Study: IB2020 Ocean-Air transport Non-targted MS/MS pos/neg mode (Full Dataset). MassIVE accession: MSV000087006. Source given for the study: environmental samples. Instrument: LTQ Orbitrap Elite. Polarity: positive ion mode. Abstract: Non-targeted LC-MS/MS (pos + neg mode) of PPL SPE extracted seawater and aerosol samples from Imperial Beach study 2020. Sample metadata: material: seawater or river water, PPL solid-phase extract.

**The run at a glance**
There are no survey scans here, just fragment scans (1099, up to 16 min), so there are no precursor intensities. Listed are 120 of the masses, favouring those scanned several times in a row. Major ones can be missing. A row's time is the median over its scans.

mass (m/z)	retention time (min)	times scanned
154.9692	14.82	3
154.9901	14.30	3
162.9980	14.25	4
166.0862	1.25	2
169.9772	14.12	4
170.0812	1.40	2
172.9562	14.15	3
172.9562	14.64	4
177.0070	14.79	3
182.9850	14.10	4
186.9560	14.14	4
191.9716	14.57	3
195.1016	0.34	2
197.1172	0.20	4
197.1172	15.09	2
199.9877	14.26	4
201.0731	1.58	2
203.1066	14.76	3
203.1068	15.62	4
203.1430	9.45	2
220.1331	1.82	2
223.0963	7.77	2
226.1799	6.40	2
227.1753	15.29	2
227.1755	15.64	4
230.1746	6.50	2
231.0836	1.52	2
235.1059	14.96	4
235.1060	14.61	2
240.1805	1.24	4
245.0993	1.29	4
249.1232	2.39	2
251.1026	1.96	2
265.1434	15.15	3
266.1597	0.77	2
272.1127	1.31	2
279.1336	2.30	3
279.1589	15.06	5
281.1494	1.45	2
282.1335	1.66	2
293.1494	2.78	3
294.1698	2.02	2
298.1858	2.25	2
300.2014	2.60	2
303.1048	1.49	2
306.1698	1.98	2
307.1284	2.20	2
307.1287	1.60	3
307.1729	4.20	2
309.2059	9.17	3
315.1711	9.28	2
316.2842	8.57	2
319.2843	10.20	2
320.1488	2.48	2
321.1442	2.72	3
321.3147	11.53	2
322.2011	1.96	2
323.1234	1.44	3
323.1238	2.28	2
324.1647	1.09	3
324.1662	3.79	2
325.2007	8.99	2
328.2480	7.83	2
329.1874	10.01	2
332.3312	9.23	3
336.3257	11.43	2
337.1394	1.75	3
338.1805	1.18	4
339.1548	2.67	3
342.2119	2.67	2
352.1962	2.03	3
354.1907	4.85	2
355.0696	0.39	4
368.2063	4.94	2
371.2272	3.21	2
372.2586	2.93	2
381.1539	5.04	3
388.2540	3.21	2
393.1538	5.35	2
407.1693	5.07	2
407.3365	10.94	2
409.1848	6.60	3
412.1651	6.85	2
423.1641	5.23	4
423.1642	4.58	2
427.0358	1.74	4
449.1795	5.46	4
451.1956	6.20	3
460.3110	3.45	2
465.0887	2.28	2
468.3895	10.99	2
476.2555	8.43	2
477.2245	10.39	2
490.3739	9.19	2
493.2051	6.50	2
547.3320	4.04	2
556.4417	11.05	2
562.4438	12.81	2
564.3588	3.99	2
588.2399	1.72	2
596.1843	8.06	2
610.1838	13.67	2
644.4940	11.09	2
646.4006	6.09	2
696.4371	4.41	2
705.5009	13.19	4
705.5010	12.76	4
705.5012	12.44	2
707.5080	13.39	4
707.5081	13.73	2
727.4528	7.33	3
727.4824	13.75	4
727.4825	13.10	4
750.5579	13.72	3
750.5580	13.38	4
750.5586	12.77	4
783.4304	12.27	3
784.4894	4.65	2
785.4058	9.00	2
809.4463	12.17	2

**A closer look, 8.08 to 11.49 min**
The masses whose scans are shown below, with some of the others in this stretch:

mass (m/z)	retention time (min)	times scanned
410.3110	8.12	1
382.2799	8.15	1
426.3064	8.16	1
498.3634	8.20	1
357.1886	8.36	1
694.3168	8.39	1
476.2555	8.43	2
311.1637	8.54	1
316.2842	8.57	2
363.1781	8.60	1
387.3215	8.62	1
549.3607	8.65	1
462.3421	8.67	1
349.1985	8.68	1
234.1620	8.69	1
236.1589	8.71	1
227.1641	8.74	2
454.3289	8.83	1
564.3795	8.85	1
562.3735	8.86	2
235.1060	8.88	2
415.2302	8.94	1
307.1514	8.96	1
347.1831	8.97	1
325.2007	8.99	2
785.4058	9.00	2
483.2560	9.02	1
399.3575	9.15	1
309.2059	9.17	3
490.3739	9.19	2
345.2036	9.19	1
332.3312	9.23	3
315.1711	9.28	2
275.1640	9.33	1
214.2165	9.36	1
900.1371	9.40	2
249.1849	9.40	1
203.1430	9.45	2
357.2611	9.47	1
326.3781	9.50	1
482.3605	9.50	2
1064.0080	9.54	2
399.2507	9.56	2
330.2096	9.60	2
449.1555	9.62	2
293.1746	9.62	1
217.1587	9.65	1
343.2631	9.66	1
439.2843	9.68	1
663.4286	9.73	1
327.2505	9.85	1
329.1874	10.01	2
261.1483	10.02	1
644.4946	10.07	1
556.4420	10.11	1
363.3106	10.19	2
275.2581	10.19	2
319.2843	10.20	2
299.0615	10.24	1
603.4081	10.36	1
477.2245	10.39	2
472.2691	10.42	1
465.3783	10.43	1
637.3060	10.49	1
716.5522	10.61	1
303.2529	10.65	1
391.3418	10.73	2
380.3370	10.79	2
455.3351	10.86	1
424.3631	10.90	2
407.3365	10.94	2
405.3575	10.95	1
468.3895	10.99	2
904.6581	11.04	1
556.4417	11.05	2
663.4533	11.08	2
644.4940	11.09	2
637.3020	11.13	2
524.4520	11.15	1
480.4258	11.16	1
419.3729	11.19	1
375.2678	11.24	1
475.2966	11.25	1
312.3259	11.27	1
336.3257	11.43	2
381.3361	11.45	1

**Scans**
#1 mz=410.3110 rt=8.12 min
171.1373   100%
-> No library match. Formula candidates: C20H44NO7+, score 0.41. Small ions: 171.1373 C10H19O2+.

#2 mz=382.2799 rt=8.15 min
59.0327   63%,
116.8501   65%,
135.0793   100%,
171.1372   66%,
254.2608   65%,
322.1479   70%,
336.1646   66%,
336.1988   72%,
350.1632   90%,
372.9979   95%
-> Composition C18H40NO7+; not identified further. A better scan would help confirm this.

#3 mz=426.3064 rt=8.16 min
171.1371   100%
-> [M+NH4]+ of C20H40O8; a weak lead is CCCCCCCC(=O)OCCOCCOCCOCCOCCOCCO or something close to it. Class: Fatty Acyls.
Peak assignments: 171.1371: C10H19O2+
Structure candidates for C20H40O8 [M+NH4]+, most likely first: 0.39 CCCCCCCC(=O)OCCOCCOCCOCCOCCOCCO; 0.17 CCCCC(CC)C(=O)OCCOCCOCCOCCOCCOCCO; 0.44 none of these

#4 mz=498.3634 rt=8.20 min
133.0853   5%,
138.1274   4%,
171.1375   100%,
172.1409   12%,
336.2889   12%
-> Tentative composition C24H52NO9+. This ion alone may not settle the call.
Peak assignments: 133.0853: C6H13O3+; 138.1274: C9H16N+; 171.1375: C10H19O2+; 336.2889: C21H38NO2+

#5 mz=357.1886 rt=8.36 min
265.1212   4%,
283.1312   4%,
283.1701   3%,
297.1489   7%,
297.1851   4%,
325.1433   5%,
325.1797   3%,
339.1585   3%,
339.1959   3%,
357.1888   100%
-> Likely calcium adduct ion: CaC16H33N2O2S+.

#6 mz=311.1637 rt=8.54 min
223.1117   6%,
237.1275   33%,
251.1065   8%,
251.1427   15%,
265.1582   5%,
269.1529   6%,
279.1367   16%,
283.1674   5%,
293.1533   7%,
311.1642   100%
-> Composition C20H23O3+; not identified further.

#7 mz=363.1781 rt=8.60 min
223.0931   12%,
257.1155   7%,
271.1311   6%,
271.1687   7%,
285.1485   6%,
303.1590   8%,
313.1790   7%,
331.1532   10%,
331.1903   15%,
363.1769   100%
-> Tentative composition C18H28NaO6+. A better scan would help confirm this.

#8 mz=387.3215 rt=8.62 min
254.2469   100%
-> C21H43N2O4+; most likely C21H42N2O4 as [M+H]+. No structure assigned.
Peak assignments: 254.2469: C16H32NO+
Structure candidates for C21H42N2O4 [M+H]+, most likely first: 0.08 CCCCCCCCCCCCCC(=O)NCCN(CCO)CCC(=O)O; 0.03 CCCCCCCCCCCCCC(=O)NCCN(CCO)C(C)C(=O)O; 0.89 none of these

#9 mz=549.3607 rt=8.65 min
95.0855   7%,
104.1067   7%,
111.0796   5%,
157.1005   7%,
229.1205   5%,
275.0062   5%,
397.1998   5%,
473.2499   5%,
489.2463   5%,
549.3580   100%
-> Composition C26H54NaO10+; not identified further. This ion alone may not settle the call.

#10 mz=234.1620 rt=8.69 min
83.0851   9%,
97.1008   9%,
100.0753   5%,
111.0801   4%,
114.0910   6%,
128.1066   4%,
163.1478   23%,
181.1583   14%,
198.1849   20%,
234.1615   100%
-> Tentative composition C12H25ClNO+.
Peak assignments: 83.0851: C6H11+; 97.1008: C7H13+; 100.0753: C5H10NO+; 111.0801: C7H11O+; 114.0910: C6H12NO+; 128.1066: C7H14NO+; 198.1849: C12H24NO+; 234.1615: C12H25ClNO+ precursor

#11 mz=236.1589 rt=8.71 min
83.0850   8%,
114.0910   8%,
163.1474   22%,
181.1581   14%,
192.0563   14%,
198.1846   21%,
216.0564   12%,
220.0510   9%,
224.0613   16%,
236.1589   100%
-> Tentative composition C12H25ClNO+. The selected precursor is its M+2 isotope peak.

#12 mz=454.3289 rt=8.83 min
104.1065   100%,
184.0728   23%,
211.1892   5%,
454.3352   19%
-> Likely the lipid LPC O-14:0 (C22H48NO6P, [M+H]+).
Peak assignments: 104.1065: C5H14NO+; 184.0728: C5H15NO4P+

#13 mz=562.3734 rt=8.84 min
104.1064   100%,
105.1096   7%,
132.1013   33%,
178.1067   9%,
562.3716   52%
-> [M+H]+ of C32H51NO7; a weak lead is LDGCC 22:6, CCC=CCC=CCC=CCC=CCC=CCC=CCCC(=O)OCC(O)COC(OCC[N+](C)(C)C)C(=O)[O-] or something close to it.
Peak assignments: 104.1064: C5H14NO+; 132.1013: C6H14NO2+; 178.1067: C7H16NO4+; 562.3716: C32H52NO7+ precursor

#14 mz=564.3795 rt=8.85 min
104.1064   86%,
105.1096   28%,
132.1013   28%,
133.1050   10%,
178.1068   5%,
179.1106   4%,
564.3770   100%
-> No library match. No confident formula. Small ions: 132.1013 C6H14NO2+, 104.1064 C5H14NO+. Commonly read as 104.1064 (choline), though other structures fit.

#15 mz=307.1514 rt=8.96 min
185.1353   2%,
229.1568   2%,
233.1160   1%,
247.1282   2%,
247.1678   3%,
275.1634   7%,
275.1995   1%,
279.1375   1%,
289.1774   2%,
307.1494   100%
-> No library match. No confident formula. Neutral losses: C2H4O2 to 247.1282.

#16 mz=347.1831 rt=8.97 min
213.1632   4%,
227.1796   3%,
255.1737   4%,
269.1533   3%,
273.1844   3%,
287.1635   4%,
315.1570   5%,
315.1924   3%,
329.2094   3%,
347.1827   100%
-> Tentative composition C18H28NaO5+. A better scan would help confirm this.
Peak assignments: 213.1632: C16H21+; 255.1737: C18H23O+; 273.1844: C18H25O2+; 287.1635: C18H23O3+; 347.1827: C18H28NaO5+ precursor
Structure candidates for C18H28O5 [M+Na]+, most likely first: 0.10 CCCCC1C(=O)OC2OC3(C)CCC4C(C)CCC1C24OO3; 0.10 CC(=O)CC1OC2OC3(C)CCC4C(C)CCC(C1C)C24OO3; 0.08 CC(C)CC1C(=O)OC2OC3(C)CCC4C(C)CCC1C24OO3; 0.05 C=CCOCC1(C)OC2OC3(C)CCC4C(C)CCC1C24OO3; 0.67 none of these

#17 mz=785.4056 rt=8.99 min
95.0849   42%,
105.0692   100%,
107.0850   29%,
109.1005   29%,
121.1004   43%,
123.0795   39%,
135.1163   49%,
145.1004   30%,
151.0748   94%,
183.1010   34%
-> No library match. No confident formula. Small ions: 151.0748 C9H11O2+, 145.1004 C11H13+, 135.1163 C10H15+, 123.0795 C8H11O+, 121.1004 C9H13+, 109.1005 C8H13+, 107.0850 C8H11+, 105.0692 C8H9+, 95.0849 C7H11+.

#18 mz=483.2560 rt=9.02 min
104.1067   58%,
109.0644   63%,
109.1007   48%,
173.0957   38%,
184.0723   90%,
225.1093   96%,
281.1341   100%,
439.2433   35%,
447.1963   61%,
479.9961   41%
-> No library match. No confident formula. Small ions: 109.1007 C8H13+, 109.0644 C7H9O+, 104.1067 C5H14NO+. Commonly read as 104.1067 (choline), though other structures fit.

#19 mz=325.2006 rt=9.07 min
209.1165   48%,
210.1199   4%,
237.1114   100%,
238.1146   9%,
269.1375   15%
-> C18H29O5+; most likely C18H28O5 as [M+H]+. No structure assigned.
Peak assignments: 209.1165: C12H17O3+; 237.1114: C13H17O4+; 269.1375: C14H21O5+

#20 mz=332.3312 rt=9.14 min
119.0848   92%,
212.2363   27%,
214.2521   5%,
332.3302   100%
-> [M]+ of C23H42N; probably dodecyl-[(4-ethylphenyl)methyl]-dimethylazanium, CCCCCCCCCCCC[N+](C)(C)Cc1ccc(CC)cc1 or a near isomer. Class: Benzene and substituted derivatives.
Peak assignments: 119.0848: C9H11+; 212.2363: C14H30N+; 214.2521: C14H32N+; 332.3302: C23H42N+ precursor

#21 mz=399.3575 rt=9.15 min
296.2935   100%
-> C23H47N2O3+; most likely C23H46N2O3 as [M+H]+. No structure assigned. Class: Carboxylic acids and derivatives. A better scan would help confirm this.
Peak assignments: 296.2935: C19H38NO+
Structure candidates for C23H46N2O3 [M+H]+, most likely first: 0.32 pendecamaine, CCCCCCCCCCCCCCCC(=O)NCCC[N+](C)(C)CC(=O)[O-]; 0.68 none of these

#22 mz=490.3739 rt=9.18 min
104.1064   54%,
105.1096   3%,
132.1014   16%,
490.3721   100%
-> [M+H]+ of C26H51NO7; probably LDGCC 16:0, CCCCCCCCCCCCCCCC(=O)OCC(O)COC(OCC[N+](C)(C)C)C(=O)[O-] or a near isomer.
Peak assignments: 104.1064: C5H14NO+; 132.1014: C6H14NO2+; 490.3721: C26H52NO7+ precursor

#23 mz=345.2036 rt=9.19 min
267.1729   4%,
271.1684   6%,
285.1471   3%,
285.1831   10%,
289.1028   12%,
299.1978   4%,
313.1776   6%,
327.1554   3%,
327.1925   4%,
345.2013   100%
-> Likely calcium adduct ion: CaC13H34N2O4Na+.

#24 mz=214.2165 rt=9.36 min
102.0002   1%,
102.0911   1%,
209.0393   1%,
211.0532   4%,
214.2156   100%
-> Composition C13H28NO+; not identified further. A better scan would help confirm this.

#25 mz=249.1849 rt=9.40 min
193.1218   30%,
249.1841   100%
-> Likely 3',5'-Bis(tert-butyl)-4'-hydroxyacetophenone, CC(=O)c1cc(C(C)(C)C)c(O)c(C(C)(C)C)c1 (C16H24O2, [M+H]+).
Peak assignments: 193.1218: C12H17O2+ (piece *c1cc(C(C)=O)cc(C(C)(C)C)c1O); 249.1841: C16H25O2+ precursor
Structure candidates for C16H24O2 [M+H]+, most likely first: 0.74 3',5'-Bis(tert-butyl)-4'-hydroxyacetophenone, CC(=O)c1cc(C(C)(C)C)c(O)c(C(C)(C)C)c1; 0.03 1-(3,5-ditert-butyl-2-hydroxyphenyl)ethanone, CC(=O)c1cc(C(C)(C)C)cc(C(C)(C)C)c1O; 0.03 7-tert-butyl-2,2,8-trimethyl-3,4-dihydrochromen-6-ol, Cc1c2c(cc(O)c1C(C)(C)C)CCC(C)(C)O2; 0.20 none of these

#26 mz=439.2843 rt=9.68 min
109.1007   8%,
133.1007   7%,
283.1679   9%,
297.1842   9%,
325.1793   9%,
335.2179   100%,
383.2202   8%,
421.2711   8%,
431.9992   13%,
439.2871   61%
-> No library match. No confident formula. Small ions: 133.1007 C10H13+, 109.1007 C8H13+.

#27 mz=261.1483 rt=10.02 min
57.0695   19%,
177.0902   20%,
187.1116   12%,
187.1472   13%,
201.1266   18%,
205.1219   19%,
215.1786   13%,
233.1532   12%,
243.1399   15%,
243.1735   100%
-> Composition C16H21O3+; not identified further.
Peak assignments: 57.0695: C4H9+; 177.0902: C11H13O2+; 187.1116: C13H15O+; 187.1472: C14H19+; 201.1266: C14H17O+; 205.1219: C13H17O2+; 233.1532: C15H21O2+

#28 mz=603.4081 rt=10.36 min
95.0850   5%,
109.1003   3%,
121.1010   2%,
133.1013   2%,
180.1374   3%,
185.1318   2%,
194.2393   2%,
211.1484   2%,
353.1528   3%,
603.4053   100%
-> Composition C30H60NaO10+; not identified further. This ion alone may not settle the call.

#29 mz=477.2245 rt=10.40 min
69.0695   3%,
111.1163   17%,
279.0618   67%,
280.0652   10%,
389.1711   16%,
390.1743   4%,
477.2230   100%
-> [M+Na]+ of C27H34O6; a weak lead is CC(C)C(=O)OCC(C)(C)C(OC(=O)c1ccccc1C(=O)OCc1ccccc1)C(C)C or something close to it. Class: Benzene and substituted derivatives.
Peak assignments: 69.0695: C5H9+; 111.1163: C8H15+; 279.0618: C15H12NaO4+; 389.1711: C23H26NaO4+; 477.2230: C27H34NaO6+ precursor

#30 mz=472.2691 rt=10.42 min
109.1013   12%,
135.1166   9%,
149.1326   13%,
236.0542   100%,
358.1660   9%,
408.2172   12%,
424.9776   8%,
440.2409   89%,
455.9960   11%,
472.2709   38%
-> Comes out with scan 29, and the two masses fit one molecule, C27H34O6, as [M+Na]+ there and [M+NH4]+ here. The ion is then C27H38NO6+.
Peak assignments: 109.1013: C8H13+; 135.1166: C10H15+; 149.1326: C11H17+; 236.0542: C11H10NO5+; 440.2409: C26H34NO5+; 472.2709: C27H38NO6+ precursor

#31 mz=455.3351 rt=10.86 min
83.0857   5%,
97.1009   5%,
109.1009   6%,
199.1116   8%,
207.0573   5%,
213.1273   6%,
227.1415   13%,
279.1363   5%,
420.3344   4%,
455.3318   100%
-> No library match. No confident formula. Small ions: 109.1009 C8H13+, 97.1009 C7H13+.

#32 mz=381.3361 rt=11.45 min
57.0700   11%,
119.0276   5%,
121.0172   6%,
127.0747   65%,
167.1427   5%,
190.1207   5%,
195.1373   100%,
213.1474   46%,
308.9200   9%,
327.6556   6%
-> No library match. Formula candidates: C24H45O3+, score 0.78. Assuming C24H45O3+: fragments: 213.1474 C12H21O3+, 195.1373 C12H19O2+, 167.1427 C11H19O+, 127.0747 C7H11O2+, 57.0700 C4H9+.

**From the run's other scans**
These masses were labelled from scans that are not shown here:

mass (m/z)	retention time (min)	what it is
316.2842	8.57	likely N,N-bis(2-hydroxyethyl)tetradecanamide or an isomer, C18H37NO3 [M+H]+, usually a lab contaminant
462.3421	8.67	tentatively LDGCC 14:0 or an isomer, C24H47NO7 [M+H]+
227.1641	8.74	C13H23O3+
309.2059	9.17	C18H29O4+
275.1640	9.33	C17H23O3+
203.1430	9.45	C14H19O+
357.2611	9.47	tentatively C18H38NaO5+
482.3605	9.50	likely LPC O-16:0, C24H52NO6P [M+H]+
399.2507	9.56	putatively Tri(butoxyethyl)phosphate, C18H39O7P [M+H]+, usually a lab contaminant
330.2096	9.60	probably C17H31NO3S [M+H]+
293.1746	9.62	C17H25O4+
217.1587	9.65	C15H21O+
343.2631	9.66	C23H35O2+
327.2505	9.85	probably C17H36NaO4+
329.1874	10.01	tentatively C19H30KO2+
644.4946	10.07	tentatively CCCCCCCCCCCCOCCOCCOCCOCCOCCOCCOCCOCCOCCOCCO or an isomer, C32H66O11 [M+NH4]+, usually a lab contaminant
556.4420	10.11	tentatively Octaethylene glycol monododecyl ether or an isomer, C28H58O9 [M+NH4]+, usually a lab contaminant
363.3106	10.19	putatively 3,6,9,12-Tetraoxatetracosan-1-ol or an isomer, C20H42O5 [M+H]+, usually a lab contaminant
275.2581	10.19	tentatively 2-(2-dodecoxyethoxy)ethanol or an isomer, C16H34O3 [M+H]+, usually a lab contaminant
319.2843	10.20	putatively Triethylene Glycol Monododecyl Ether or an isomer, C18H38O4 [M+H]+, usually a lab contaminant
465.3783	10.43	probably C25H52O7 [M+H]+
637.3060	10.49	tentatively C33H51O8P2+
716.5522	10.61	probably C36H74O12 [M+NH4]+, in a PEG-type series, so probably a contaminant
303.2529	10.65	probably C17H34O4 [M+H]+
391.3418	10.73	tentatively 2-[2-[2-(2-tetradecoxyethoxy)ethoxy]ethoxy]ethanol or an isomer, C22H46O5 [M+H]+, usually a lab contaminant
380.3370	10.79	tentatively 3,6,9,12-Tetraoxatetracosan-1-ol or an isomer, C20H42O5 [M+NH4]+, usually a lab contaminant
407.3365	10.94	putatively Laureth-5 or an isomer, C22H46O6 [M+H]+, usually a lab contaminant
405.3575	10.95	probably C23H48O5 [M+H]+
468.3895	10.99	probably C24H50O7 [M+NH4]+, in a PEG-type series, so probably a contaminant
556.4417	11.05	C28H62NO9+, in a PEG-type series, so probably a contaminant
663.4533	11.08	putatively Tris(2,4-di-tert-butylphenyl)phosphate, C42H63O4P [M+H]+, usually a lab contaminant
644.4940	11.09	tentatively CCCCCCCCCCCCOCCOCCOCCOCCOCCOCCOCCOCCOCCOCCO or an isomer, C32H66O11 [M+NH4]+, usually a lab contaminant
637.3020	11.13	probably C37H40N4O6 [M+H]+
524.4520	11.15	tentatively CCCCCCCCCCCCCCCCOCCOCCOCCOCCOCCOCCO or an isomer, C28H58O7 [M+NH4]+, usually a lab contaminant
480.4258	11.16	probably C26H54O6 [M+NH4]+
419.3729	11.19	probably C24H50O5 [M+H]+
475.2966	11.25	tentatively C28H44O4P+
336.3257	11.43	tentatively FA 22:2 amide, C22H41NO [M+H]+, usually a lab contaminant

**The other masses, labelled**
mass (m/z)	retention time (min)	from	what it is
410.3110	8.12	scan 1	unknown
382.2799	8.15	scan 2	probably C18H40NO7+
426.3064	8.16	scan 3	tentatively CCCCCCCC(=O)OCCOCCOCCOCCOCCOCCO or an isomer, C20H40O8 [M+NH4]+, usually a lab contaminant
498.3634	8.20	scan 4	tentatively C24H52NO9+
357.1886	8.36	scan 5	probably a calcium adduct ion
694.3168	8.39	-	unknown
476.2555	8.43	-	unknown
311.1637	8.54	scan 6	probably C20H23O3+
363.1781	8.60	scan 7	tentatively C18H28NaO6+
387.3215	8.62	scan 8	probably C21H42N2O4 [M+H]+
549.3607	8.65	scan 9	probably C26H54NaO10+
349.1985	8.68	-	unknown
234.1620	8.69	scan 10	tentatively C12H25ClNO+
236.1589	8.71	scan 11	perhaps an isotope peak of C12H25ClNO+
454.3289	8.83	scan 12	likely LPC O-14:0, C22H48NO6P [M+H]+
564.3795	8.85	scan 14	unknown
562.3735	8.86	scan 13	tentatively LDGCC 22:6 or an isomer, C32H51NO7 [M+H]+
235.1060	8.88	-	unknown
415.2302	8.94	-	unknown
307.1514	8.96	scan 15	unknown
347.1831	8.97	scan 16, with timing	probably [M+Na]+ of the molecule that gives 325.2007 (C18H28O5)
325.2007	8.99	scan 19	probably C18H28O5 [M+H]+
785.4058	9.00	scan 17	unknown
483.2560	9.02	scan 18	unknown
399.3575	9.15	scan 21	probably C23H46N2O3 [M+H]+
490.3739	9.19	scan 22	likely LDGCC 16:0 or an isomer, C26H51NO7 [M+H]+
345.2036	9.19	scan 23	probably a calcium adduct ion
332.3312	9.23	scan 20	likely dodecyl-[(4-ethylphenyl)methyl]-dimethylazanium or an isomer, C23H42N [M]+, usually a lab contaminant
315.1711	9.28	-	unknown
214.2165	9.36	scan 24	probably C13H28NO+
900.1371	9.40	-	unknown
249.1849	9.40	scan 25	likely 3',5'-Bis(tert-butyl)-4'-hydroxyacetophenone, C16H24O2 [M+H]+, usually a lab contaminant
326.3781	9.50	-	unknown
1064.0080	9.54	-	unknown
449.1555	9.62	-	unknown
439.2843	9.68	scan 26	unknown
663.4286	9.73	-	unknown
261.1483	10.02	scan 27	C16H21O3+
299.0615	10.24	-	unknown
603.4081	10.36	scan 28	probably C30H60NaO10+
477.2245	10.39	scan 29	tentatively CC(C)C(=O)OCC(C)(C)C(OC(=O)c1ccccc1C(=O)OCc1ccccc1)C(C)C or an isomer, C27H34O6 [M+Na]+, usually a lab contaminant
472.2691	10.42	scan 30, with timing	probably [M+NH4]+ of the molecule that gives 477.2245 (C27H34O6), usually a lab contaminant
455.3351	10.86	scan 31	unknown
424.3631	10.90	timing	probably [M+NH4]+ of the molecule that gives 407.3365 (putatively Laureth-5 or an isomer), usually a lab contaminant
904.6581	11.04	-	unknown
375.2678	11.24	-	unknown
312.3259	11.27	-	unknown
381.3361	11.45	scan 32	unknown

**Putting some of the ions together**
- At 8.99 min, 2 masses probably come from one molecule, C18H28O5: 325.2007 [M+H]+ and 347.1831 [M+Na]+.
- At 10.39 min, 2 masses probably come from one molecule, tentatively CC(C)C(=O)OCC(C)(C)C(OC(=O)c1ccccc1C(=O)OCc1ccccc1)C(C)C or an isomer (C27H34O6), usually a lab contaminant: 477.2245 [M+Na]+ and 472.2691 [M+NH4]+.
- At 10.94 min, 2 masses probably come from one molecule, putatively Laureth-5 or an isomer (C22H46O6), usually a lab contaminant: 407.3365 [M+H]+ and 424.3631 [M+NH4]+.